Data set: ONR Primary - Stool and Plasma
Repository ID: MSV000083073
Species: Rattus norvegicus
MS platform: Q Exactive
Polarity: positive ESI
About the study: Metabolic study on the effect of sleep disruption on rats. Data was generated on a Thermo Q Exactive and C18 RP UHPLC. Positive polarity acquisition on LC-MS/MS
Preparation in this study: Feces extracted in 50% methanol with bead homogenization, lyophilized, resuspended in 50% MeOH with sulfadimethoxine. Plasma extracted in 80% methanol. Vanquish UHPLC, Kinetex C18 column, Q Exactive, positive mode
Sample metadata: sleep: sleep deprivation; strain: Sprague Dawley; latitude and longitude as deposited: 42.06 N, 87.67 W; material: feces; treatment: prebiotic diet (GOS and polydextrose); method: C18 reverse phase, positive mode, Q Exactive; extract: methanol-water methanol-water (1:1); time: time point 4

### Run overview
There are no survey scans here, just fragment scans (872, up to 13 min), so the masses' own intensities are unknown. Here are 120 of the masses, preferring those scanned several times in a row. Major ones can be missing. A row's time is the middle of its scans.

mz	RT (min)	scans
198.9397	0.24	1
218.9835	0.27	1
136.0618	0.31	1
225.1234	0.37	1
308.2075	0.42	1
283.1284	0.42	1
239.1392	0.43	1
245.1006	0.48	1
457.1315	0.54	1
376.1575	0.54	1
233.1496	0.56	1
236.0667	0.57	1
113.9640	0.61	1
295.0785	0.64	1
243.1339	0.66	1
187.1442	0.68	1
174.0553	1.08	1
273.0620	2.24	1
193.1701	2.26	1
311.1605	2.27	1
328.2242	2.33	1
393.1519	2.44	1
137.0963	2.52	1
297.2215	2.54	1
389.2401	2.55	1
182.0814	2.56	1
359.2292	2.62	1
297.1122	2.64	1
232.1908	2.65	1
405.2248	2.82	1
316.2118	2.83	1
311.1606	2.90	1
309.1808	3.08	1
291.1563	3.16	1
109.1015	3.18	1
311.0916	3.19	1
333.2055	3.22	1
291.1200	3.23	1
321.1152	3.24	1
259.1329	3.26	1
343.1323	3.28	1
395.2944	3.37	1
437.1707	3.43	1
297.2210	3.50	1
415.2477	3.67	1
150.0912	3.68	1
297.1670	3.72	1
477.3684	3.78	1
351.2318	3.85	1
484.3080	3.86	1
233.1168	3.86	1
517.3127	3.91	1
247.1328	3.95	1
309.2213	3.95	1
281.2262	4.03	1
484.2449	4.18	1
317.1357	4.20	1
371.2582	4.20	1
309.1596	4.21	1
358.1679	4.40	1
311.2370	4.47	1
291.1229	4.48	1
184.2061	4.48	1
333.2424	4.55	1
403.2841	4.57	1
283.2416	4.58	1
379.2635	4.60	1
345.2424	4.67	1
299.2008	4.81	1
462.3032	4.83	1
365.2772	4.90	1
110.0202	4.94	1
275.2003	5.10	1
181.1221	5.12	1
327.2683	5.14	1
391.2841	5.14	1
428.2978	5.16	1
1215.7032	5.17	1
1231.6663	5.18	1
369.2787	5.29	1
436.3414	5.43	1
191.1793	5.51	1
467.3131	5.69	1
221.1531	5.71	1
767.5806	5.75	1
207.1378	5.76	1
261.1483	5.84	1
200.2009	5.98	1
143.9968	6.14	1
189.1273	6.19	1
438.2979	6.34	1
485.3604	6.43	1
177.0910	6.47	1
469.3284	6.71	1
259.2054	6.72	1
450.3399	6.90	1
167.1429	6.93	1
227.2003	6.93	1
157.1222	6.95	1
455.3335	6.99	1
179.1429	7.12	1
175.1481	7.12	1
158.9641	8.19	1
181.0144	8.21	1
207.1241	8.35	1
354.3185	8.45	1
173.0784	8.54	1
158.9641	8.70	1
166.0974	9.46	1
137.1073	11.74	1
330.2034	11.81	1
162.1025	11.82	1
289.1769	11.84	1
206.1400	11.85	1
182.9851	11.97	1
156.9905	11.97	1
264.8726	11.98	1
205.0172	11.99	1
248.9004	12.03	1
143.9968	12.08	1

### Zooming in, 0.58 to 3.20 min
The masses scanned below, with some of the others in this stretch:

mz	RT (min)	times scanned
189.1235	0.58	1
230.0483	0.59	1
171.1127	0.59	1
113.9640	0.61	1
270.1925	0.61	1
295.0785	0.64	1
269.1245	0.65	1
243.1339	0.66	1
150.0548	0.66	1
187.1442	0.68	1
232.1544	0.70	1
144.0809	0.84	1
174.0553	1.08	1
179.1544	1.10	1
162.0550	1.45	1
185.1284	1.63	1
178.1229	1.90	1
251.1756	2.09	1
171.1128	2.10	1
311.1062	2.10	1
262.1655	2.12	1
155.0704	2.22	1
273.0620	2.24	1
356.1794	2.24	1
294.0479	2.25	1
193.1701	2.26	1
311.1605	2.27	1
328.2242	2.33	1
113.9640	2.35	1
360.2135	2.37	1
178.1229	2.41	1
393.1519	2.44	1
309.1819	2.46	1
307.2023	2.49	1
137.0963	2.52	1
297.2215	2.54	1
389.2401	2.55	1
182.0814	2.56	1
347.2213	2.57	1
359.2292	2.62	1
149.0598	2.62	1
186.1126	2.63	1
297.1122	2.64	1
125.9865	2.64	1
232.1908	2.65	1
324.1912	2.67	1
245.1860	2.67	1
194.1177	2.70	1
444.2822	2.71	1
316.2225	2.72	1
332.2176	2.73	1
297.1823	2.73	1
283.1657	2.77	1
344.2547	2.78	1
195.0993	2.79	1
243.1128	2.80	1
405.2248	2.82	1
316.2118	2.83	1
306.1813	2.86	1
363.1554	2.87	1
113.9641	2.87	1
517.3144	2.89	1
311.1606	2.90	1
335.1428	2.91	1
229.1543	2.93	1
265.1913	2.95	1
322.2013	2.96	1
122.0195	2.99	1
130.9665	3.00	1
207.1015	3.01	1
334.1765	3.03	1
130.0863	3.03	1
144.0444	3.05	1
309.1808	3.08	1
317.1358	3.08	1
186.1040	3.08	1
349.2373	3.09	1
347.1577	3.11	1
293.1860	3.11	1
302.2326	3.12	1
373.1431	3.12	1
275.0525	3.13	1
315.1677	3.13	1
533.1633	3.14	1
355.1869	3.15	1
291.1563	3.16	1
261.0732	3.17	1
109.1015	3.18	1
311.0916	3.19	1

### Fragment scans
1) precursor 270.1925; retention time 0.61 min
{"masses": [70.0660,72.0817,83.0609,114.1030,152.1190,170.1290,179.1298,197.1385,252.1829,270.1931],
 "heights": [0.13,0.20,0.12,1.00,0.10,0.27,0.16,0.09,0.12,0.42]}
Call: Tentative composition C12H24N5O2+. Class: Carboxylic acids and derivatives.
Peaks:
  70.0660 C4H8N+
  72.0817 C4H10N+
  83.0609 C4H7N2+
  114.1030 C5H12N3+
  152.1190 C8H14N3+
  170.1290 C8H16N3O+
  179.1298 C9H15N4+
  252.1829 C12H22N5O+
  270.1931 precursor

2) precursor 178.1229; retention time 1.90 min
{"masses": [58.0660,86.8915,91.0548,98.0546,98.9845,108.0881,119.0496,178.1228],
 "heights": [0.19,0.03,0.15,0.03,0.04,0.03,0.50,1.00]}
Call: Ion formula C11H16NO+; adduct and structure open.
Ranked candidates for C11H16NO [M]+:
  (3-formylphenyl)methyl-trimethylazanium, C[N+](C)(C)Cc1cccc(C=O)c1, p=0.34
  (2-formylphenyl)methyl-trimethylazanium, C[N+](C)(C)Cc1ccccc1C=O, p=0.27
  trimethyl(phenacyl)azanium, C[N+](C)(C)CC(=O)c1ccccc1, p=0.16
  (4-formylphenyl)methyl-trimethylazanium, C[N+](C)(C)Cc1ccc(C=O)cc1, p=0.04
  other, p=0.19
Peaks:
  58.0660 C3H8N+
  91.0548 C7H7+
  119.0496 C8H7O+
  178.1228 precursor

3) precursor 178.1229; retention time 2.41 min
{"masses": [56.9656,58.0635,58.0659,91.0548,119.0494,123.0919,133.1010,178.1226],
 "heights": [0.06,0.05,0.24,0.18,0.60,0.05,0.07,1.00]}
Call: Ion formula C11H16NO+; adduct and structure open.
Ranked candidates for C11H16NO [M]+:
  (3-formylphenyl)methyl-trimethylazanium, C[N+](C)(C)Cc1cccc(C=O)c1, p=0.34
  (2-formylphenyl)methyl-trimethylazanium, C[N+](C)(C)Cc1ccccc1C=O, p=0.27
  trimethyl(phenacyl)azanium, C[N+](C)(C)CC(=O)c1ccccc1, p=0.16
  (4-formylphenyl)methyl-trimethylazanium, C[N+](C)(C)Cc1ccc(C=O)cc1, p=0.04
  other, p=0.19
Peaks:
  58.0659 C3H8N+
  91.0548 C7H7+
  119.0494 C8H7O+
  133.1010 C10H13+
  178.1226 precursor

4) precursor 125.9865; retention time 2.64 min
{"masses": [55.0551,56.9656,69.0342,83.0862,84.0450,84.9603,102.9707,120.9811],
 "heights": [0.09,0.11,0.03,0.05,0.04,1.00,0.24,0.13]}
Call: Likely calcium adduct ion: CaC3H4NO2+.

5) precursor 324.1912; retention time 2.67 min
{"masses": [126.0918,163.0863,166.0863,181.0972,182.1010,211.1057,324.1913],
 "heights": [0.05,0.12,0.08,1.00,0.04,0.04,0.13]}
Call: Tentative composition C16H26N3O4+. Another ion of the same compound would help confirm this.
Peaks:
  126.0918 C7H12NO+
  163.0863 C9H11N2O+
  166.0863 C9H12NO2+
  181.0972 C9H13N2O2+
  324.1913 precursor

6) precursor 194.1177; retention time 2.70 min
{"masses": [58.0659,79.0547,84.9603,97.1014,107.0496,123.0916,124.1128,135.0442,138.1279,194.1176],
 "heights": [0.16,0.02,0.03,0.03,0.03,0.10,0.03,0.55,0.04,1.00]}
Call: Tentatively (4-carboxyphenyl)methyl-trimethylazanium, C[N+](C)(C)Cc1ccc(C(=O)O)cc1 (C11H16NO2, [M]+).
Ranked candidates for C11H16NO2 [M]+:
  (4-carboxyphenyl)methyl-trimethylazanium, C[N+](C)(C)Cc1ccc(C(=O)O)cc1, p=0.54
  (3-carboxyphenyl)methyl-trimethylazanium, C[N+](C)(C)Cc1cccc(C(=O)O)c1, p=0.06
  other, p=0.40
Peaks:
  58.0659 C3H8N+
  79.0547 C6H7+
  97.1014 C7H13+
  107.0496 C7H7O+
  124.1128 C8H14N+
  135.0442 C8H7O2+
  138.1279 C9H16N+
  194.1176 precursor

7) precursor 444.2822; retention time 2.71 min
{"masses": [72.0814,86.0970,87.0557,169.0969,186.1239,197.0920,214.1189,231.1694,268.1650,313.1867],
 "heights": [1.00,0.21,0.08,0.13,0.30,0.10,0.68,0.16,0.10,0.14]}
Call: Ion C20H38N5O6+, likely [M+H]+ of C20H37N5O6; structure open.
Peaks:
  72.0814 C4H10N+
  86.0970 C5H12N+
  87.0557 C3H7N2O+
  169.0969 C8H13N2O2+
  186.1239 C8H16N3O2+
  197.0920 C9H13N2O3+
  214.1189 C9H16N3O3+
  313.1867 C14H25N4O4+

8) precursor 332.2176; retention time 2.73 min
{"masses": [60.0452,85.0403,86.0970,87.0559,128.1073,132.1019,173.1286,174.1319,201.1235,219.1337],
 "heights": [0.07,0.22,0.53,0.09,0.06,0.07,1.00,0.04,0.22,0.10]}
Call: Ion C15H30N3O5+, likely [M+H]+ of C15H29N3O5; structure open.
Ranked candidates for C15H29N3O5 [M+H]+:
  Ser-Ile-Ile, CCC(C)C(NC(=O)C(NC(=O)C(N)CO)C(C)CC)C(=O)O, p=0.16
  Ser-Ile-Leu, CCC(C)C(NC(=O)C(N)CO)C(=O)NC(CC(C)C)C(=O)O, p=0.10
  Ser-Leu-Leu, CC(C)CC(NC(=O)C(CC(C)C)NC(=O)C(N)CO)C(=O)O, p=0.04
  Ser-Leu-Ile, CCC(C)C(NC(=O)C(CC(C)C)NC(=O)C(N)CO)C(=O)O, p=0.04
  other, p=0.66
Peaks:
  60.0452 C2H6NO+
  85.0403 C3H5N2O+
  86.0970 C5H12N+
  87.0559 C3H7N2O+
  128.1073 C7H14NO+
  132.1019 C6H14NO2+
  173.1286 C8H17N2O2+
  201.1235 C9H17N2O3+
  219.1337 C9H19N2O4+

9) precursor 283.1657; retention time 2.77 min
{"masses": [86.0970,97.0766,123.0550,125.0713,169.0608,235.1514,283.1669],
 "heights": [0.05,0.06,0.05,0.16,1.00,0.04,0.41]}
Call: Ranked ion formulas (unconfirmed): C14H23N2O4+ 0.42. Small ions: 169.0608 C7H9N2O3+, 125.0713 C6H9N2O+, 97.0766 C5H9N2+, 86.0970 C5H12N+.

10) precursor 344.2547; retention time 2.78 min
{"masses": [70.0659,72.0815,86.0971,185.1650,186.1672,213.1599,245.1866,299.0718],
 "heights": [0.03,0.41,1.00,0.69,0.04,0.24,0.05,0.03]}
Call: Ion C17H34N3O4+, likely [M+H]+ of C17H33N3O4; structure open.
Ranked candidates for C17H33N3O4 [M+H]+:
  Val-Ile-Ile, CCC(C)C(NC(=O)C(NC(=O)C(N)C(C)C)C(C)CC)C(=O)O, p=0.06
  Val-Ile-Leu, CCC(C)C(NC(=O)C(N)C(C)C)C(=O)NC(CC(C)C)C(=O)O, p=0.04
  Val-Leu-Ile, CCC(C)C(NC(=O)C(CC(C)C)NC(=O)C(N)C(C)C)C(=O)O, p=0.03
  other, p=0.87
Peaks:
  72.0815 C4H10N+
  86.0971 C5H12N+
  185.1650 C10H21N2O+
  213.1599 C11H21N2O2+
  245.1866 C12H25N2O3+

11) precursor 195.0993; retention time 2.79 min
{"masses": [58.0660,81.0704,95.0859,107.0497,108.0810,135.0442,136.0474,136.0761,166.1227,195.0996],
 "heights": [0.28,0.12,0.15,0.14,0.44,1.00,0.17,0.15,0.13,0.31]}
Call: Small ions: 136.0761 C8H10NO+, 95.0859 C7H11+, 81.0704 C6H9+. Often a marker: 136.0761 (tyrosine immonium); isomers are possible.

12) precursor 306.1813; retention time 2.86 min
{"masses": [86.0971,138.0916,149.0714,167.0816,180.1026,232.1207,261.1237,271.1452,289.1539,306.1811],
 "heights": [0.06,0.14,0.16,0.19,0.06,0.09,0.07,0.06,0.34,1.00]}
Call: Tentative composition C16H24N3O3+.
Peaks:
  86.0971 C5H12N+
  138.0916 C8H12NO+
  149.0714 C8H9N2O+
  167.0816 C8H11N2O2+
  180.1026 C10H14NO2+
  232.1207 C13H16N2O2+•
  261.1237 C14H17N2O3+
  271.1452 C16H19N2O2+
  306.1811 precursor

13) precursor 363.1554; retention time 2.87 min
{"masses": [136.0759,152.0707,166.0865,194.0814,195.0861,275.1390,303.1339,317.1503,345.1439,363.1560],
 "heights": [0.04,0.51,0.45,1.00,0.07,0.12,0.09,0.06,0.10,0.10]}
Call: Tentative composition C18H23N2O6+.
Peaks:
  136.0759 C8H10NO+
  152.0707 C8H10NO2+
  166.0865 C9H12NO2+
  194.0814 C10H12NO3+
  275.1390 C15H19N2O3+
  303.1339 C16H19N2O4+
  317.1503 C17H21N2O4+
  363.1560 precursor

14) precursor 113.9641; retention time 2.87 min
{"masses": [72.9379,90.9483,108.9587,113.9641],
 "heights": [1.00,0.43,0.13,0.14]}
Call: Likely iron adduct ion: FeC2H4NO+.

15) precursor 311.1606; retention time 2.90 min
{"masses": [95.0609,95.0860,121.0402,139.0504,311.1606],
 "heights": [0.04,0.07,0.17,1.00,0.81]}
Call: Tentative composition C18H24NaO3+. Another ion of the same compound would help confirm this.

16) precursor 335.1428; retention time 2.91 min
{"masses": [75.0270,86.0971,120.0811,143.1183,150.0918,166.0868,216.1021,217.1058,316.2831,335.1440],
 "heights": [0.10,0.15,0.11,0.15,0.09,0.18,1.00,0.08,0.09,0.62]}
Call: Ranked ion formulas (unconfirmed): C17H23N2O3S+ 0.30. Small ions: 166.0868 C9H12NO2+, 150.0918 C9H12NO+, 143.1183 C7H15N2O+, 120.0811 C8H10N+, 86.0971 C5H12N+. Often a marker: 86.0971 (leucine or isoleucine immonium); isomers are possible.

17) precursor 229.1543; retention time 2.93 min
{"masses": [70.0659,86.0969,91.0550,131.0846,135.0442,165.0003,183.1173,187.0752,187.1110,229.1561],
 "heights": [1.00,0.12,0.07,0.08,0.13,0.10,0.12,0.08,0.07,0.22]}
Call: Ion C11H21N2O3+, likely [M+H]+ of C11H20N2O3; structure open.
Ranked candidates for C11H20N2O3 [M+H]+:
  Pro-ile, CCC(C)C(NC(=O)C1CCCN1)C(=O)O, p=0.17
  other, p=0.83
Peaks:
  70.0659 C4H8N+
  86.0969 C5H12N+
  91.0550 C7H7+
  229.1561 precursor

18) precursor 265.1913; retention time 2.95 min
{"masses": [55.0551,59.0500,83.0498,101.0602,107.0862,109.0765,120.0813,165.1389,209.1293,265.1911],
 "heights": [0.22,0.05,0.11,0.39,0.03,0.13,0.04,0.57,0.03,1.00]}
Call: Tentative composition C15H25N2O2+.
Peaks:
  55.0551 C4H7+
  59.0500 C3H7O+
  83.0498 C5H7O+
  101.0602 C5H9O2+
  107.0862 C8H11+
  109.0765 C6H9N2+
  120.0813 C8H10N+
  165.1389 C10H17N2+
  209.1293 C11H17N2O2+
  265.1911 precursor

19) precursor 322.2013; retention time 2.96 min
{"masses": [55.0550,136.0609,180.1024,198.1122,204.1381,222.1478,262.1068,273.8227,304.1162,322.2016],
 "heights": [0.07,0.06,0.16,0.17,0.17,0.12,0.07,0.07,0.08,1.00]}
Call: Tentative composition C18H28NO4+.
Peaks:
  55.0550 C4H7+
  136.0609 C4H10NO4+
  180.1024 C10H14NO2+
  198.1122 C10H16NO3+
  204.1381 C13H18NO+
  322.2016 precursor

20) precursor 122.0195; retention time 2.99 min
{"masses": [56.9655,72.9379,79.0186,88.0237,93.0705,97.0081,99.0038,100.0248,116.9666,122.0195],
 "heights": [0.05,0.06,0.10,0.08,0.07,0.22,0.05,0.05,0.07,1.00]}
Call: Not annotated.

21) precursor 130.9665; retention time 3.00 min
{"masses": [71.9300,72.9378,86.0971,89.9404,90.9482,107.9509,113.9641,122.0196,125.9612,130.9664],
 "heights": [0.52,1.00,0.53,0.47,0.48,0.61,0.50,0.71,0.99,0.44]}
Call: Likely iron adduct ion: FeC2H5NO2+.

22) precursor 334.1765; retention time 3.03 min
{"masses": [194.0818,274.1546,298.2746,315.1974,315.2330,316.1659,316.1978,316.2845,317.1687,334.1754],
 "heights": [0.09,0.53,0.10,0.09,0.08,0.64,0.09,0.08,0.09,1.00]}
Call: Tentative composition C17H24N3O4+.

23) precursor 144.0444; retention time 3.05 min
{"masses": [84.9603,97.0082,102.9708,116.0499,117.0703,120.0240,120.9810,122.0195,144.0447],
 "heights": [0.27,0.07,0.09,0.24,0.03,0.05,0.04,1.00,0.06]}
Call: Tentative composition C9H6NO+. A better scan would help confirm this. Some main peaks are unassigned, so the spectrum may be mixed.

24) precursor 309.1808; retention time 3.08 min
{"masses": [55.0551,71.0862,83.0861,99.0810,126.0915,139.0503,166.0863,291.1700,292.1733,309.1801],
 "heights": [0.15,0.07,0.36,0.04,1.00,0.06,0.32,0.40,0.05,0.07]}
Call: Ion C16H25N2O4+, likely [M+H]+ of C16H24N2O4; structure open. A better scan would help confirm this.
Peaks:
  55.0551 C4H7+
  71.0862 C5H11+
  83.0861 C6H11+
  126.0915 C7H12NO+
  139.0503 C6H7N2O2+
  166.0863 C9H12NO2+
  309.1801 precursor

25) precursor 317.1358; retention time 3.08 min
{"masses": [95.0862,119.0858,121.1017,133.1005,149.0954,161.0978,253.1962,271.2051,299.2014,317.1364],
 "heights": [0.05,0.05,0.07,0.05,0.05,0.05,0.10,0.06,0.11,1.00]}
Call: Tentative composition C16H22NaO5+. A better scan would help confirm this.

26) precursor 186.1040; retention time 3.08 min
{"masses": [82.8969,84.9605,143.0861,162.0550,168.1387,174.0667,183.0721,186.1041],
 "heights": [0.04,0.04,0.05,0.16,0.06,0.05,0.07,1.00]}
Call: Small ions: 143.0861 C11H11+.

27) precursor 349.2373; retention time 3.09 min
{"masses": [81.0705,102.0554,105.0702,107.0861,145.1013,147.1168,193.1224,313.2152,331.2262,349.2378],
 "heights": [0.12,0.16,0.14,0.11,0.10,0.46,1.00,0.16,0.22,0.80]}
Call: Ion formula C21H33O4+; adduct and structure open. A better scan would help confirm this.
Peaks:
  81.0705 C6H9+
  105.0702 C8H9+
  107.0861 C8H11+
  145.1013 C11H13+
  147.1168 C11H15+
  193.1224 C12H17O2+
  349.2378 precursor

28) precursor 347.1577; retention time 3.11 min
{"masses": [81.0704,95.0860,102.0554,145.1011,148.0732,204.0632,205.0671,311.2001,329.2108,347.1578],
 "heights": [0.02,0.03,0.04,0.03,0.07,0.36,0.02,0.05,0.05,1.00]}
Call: Ranked ion formulas (unconfirmed): C16H24N2NaO5+ 0.13. Small ions: 145.1011 C11H13+, 102.0554 C4H8NO2+, 95.0860 C7H11+, 81.0704 C6H9+.

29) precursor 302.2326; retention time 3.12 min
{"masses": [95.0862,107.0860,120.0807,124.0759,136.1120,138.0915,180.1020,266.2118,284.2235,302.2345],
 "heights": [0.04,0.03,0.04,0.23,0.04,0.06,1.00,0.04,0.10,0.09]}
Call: Ion C16H32NO4+, likely [M+H]+ of C16H31NO4; structure open. Some main peaks are unassigned, so the spectrum may be mixed.

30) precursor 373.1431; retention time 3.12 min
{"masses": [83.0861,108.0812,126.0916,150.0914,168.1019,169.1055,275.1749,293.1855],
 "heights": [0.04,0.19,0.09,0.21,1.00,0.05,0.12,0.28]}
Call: Small ions: 150.0914 C9H12NO+, 126.0916 C7H12NO+, 108.0812 C7H10N+.

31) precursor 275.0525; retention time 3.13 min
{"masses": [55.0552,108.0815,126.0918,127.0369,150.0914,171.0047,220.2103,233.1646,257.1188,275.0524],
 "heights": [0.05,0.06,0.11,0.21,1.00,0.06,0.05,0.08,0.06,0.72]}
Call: Ion formula C12H12NaO6+; adduct and structure open. A better scan would help confirm this.

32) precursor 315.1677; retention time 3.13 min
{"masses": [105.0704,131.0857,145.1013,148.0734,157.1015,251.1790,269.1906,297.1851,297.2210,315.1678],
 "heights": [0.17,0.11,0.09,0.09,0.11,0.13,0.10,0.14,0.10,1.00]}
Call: Ion C16H24N2NaO3+, likely [M+Na]+ of C16H24N2O3; structure open. Another ion of the same compound would help confirm this.
Peaks:
  105.0704 C8H9+
  131.0857 C10H11+
  145.1013 C11H13+
  148.0734 C7H11NNaO+
  157.1015 C12H13+
  315.1678 precursor

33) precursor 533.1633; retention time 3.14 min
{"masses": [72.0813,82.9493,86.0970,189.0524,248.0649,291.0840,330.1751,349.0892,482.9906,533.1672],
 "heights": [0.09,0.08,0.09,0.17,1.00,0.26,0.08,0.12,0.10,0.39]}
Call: Ion C24H30NaO12+, likely [M+Na]+ of C24H30O12; structure open.

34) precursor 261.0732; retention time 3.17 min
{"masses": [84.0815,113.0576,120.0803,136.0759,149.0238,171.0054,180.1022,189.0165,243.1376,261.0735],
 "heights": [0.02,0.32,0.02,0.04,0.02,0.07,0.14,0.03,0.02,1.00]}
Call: Ion C12H14NaO5+, likely [M+Na]+ of C12H14O5; structure open.
Ranked candidates for C12H14O5 [M+Na]+:
  2-(4-hydroxybutoxycarbonyl)benzoic acid, O=C(O)c1ccccc1C(=O)OCCCCO, p=0.19
  2-(2-hydroxybutoxycarbonyl)benzoic acid, CCC(O)COC(=O)c1ccccc1C(=O)O, p=0.13
  2-(3-hydroxybutoxycarbonyl)benzoic acid, CC(O)CCOC(=O)c1ccccc1C(=O)O, p=0.11
  2-(3-hydroxy-2-methylpropoxy)carbonylbenzoic acid, CC(CO)COC(=O)c1ccccc1C(=O)O, p=0.05
  other, p=0.52
Peaks:
  113.0576 C4H10NaO2+
  149.0238 C8H5O3+
  189.0165 C8H6NaO4+
  261.0735 precursor

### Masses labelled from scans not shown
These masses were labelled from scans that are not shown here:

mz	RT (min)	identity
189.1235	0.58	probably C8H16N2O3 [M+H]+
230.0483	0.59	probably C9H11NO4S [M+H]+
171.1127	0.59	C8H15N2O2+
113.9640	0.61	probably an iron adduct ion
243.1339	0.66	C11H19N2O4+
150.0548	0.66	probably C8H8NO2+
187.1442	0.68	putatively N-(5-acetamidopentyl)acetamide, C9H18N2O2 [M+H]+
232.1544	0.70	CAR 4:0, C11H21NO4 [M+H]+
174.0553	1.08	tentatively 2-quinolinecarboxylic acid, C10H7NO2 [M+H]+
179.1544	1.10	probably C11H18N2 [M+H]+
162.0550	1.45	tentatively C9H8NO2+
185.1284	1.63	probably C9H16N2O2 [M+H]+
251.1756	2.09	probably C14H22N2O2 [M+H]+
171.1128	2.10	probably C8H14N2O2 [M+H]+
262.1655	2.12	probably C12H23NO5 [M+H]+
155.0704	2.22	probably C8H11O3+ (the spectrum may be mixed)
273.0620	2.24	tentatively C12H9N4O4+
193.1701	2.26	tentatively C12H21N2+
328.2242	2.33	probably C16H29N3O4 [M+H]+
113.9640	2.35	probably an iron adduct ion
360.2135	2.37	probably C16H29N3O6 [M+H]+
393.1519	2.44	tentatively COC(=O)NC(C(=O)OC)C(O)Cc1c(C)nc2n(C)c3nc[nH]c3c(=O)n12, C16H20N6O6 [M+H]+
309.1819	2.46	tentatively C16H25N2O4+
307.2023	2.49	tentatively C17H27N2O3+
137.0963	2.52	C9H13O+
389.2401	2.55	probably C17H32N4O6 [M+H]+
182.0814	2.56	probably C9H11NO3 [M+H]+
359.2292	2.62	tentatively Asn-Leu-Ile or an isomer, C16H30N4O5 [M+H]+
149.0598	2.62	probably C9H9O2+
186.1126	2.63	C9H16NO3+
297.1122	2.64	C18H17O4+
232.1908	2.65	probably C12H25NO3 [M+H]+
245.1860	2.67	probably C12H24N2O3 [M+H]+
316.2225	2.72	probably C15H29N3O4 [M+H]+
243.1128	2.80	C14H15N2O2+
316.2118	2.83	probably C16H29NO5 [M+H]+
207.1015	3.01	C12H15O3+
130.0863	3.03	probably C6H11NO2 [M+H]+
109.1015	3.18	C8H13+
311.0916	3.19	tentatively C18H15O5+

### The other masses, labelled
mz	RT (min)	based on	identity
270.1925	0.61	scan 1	tentatively C12H24N5O2+
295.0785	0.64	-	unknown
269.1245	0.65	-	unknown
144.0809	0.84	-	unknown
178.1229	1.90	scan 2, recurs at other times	C11H16NO+ (perhaps background, or a peak's tail)
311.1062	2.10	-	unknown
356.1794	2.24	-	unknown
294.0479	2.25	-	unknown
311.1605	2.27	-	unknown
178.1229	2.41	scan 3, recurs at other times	C11H16NO+ (perhaps background, or a peak's tail)
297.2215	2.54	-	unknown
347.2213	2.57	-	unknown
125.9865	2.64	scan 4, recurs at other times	probably a calcium adduct ion (perhaps background, or a peak's tail)
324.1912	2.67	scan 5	tentatively C16H26N3O4+
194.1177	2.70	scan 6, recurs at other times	tentatively (4-carboxyphenyl)methyl-trimethylazanium, C11H16NO2 [M]+, usually a lab contaminant (perhaps background, or a peak's tail)
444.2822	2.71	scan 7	probably C20H37N5O6 [M+H]+
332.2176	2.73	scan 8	probably C15H29N3O5 [M+H]+
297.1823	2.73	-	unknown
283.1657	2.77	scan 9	unknown
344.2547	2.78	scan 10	probably C17H33N3O4 [M+H]+
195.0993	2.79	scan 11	unknown
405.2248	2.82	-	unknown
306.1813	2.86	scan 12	tentatively C16H24N3O3+
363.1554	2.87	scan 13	tentatively C18H23N2O6+
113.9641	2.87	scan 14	probably an iron adduct ion
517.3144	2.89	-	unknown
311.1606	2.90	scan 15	tentatively C18H24NaO3+
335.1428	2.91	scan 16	unknown
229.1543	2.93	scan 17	probably C11H20N2O3 [M+H]+
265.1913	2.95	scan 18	tentatively C15H25N2O2+
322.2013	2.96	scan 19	tentatively C18H28NO4+
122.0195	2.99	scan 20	unknown
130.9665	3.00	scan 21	probably an iron adduct ion
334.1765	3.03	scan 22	tentatively C17H24N3O4+
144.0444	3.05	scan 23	tentatively C9H6NO+ (the spectrum may be mixed)
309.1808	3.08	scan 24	probably C16H24N2O4 [M+H]+
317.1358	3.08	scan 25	tentatively C16H22NaO5+
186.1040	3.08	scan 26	unknown
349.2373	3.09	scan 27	probably C21H33O4+
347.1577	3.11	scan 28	unknown
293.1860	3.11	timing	probably [M+H]+ of the molecule that gives 315.1677 (C16H24N2O3)
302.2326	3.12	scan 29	probably C16H31NO4 [M+H]+ (the spectrum may be mixed)
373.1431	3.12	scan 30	unknown
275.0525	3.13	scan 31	probably C12H12NaO6+
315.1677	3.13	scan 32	probably C16H24N2O3 [M+Na]+
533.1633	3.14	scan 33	probably C24H30O12 [M+Na]+
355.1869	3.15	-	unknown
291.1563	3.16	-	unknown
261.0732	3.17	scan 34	probably C12H14O5 [M+Na]+

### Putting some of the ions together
- At 3.13 min, 2 masses probably come from one molecule, C16H24N2O3: 315.1677 [M+Na]+ and 293.1860 [M+H]+.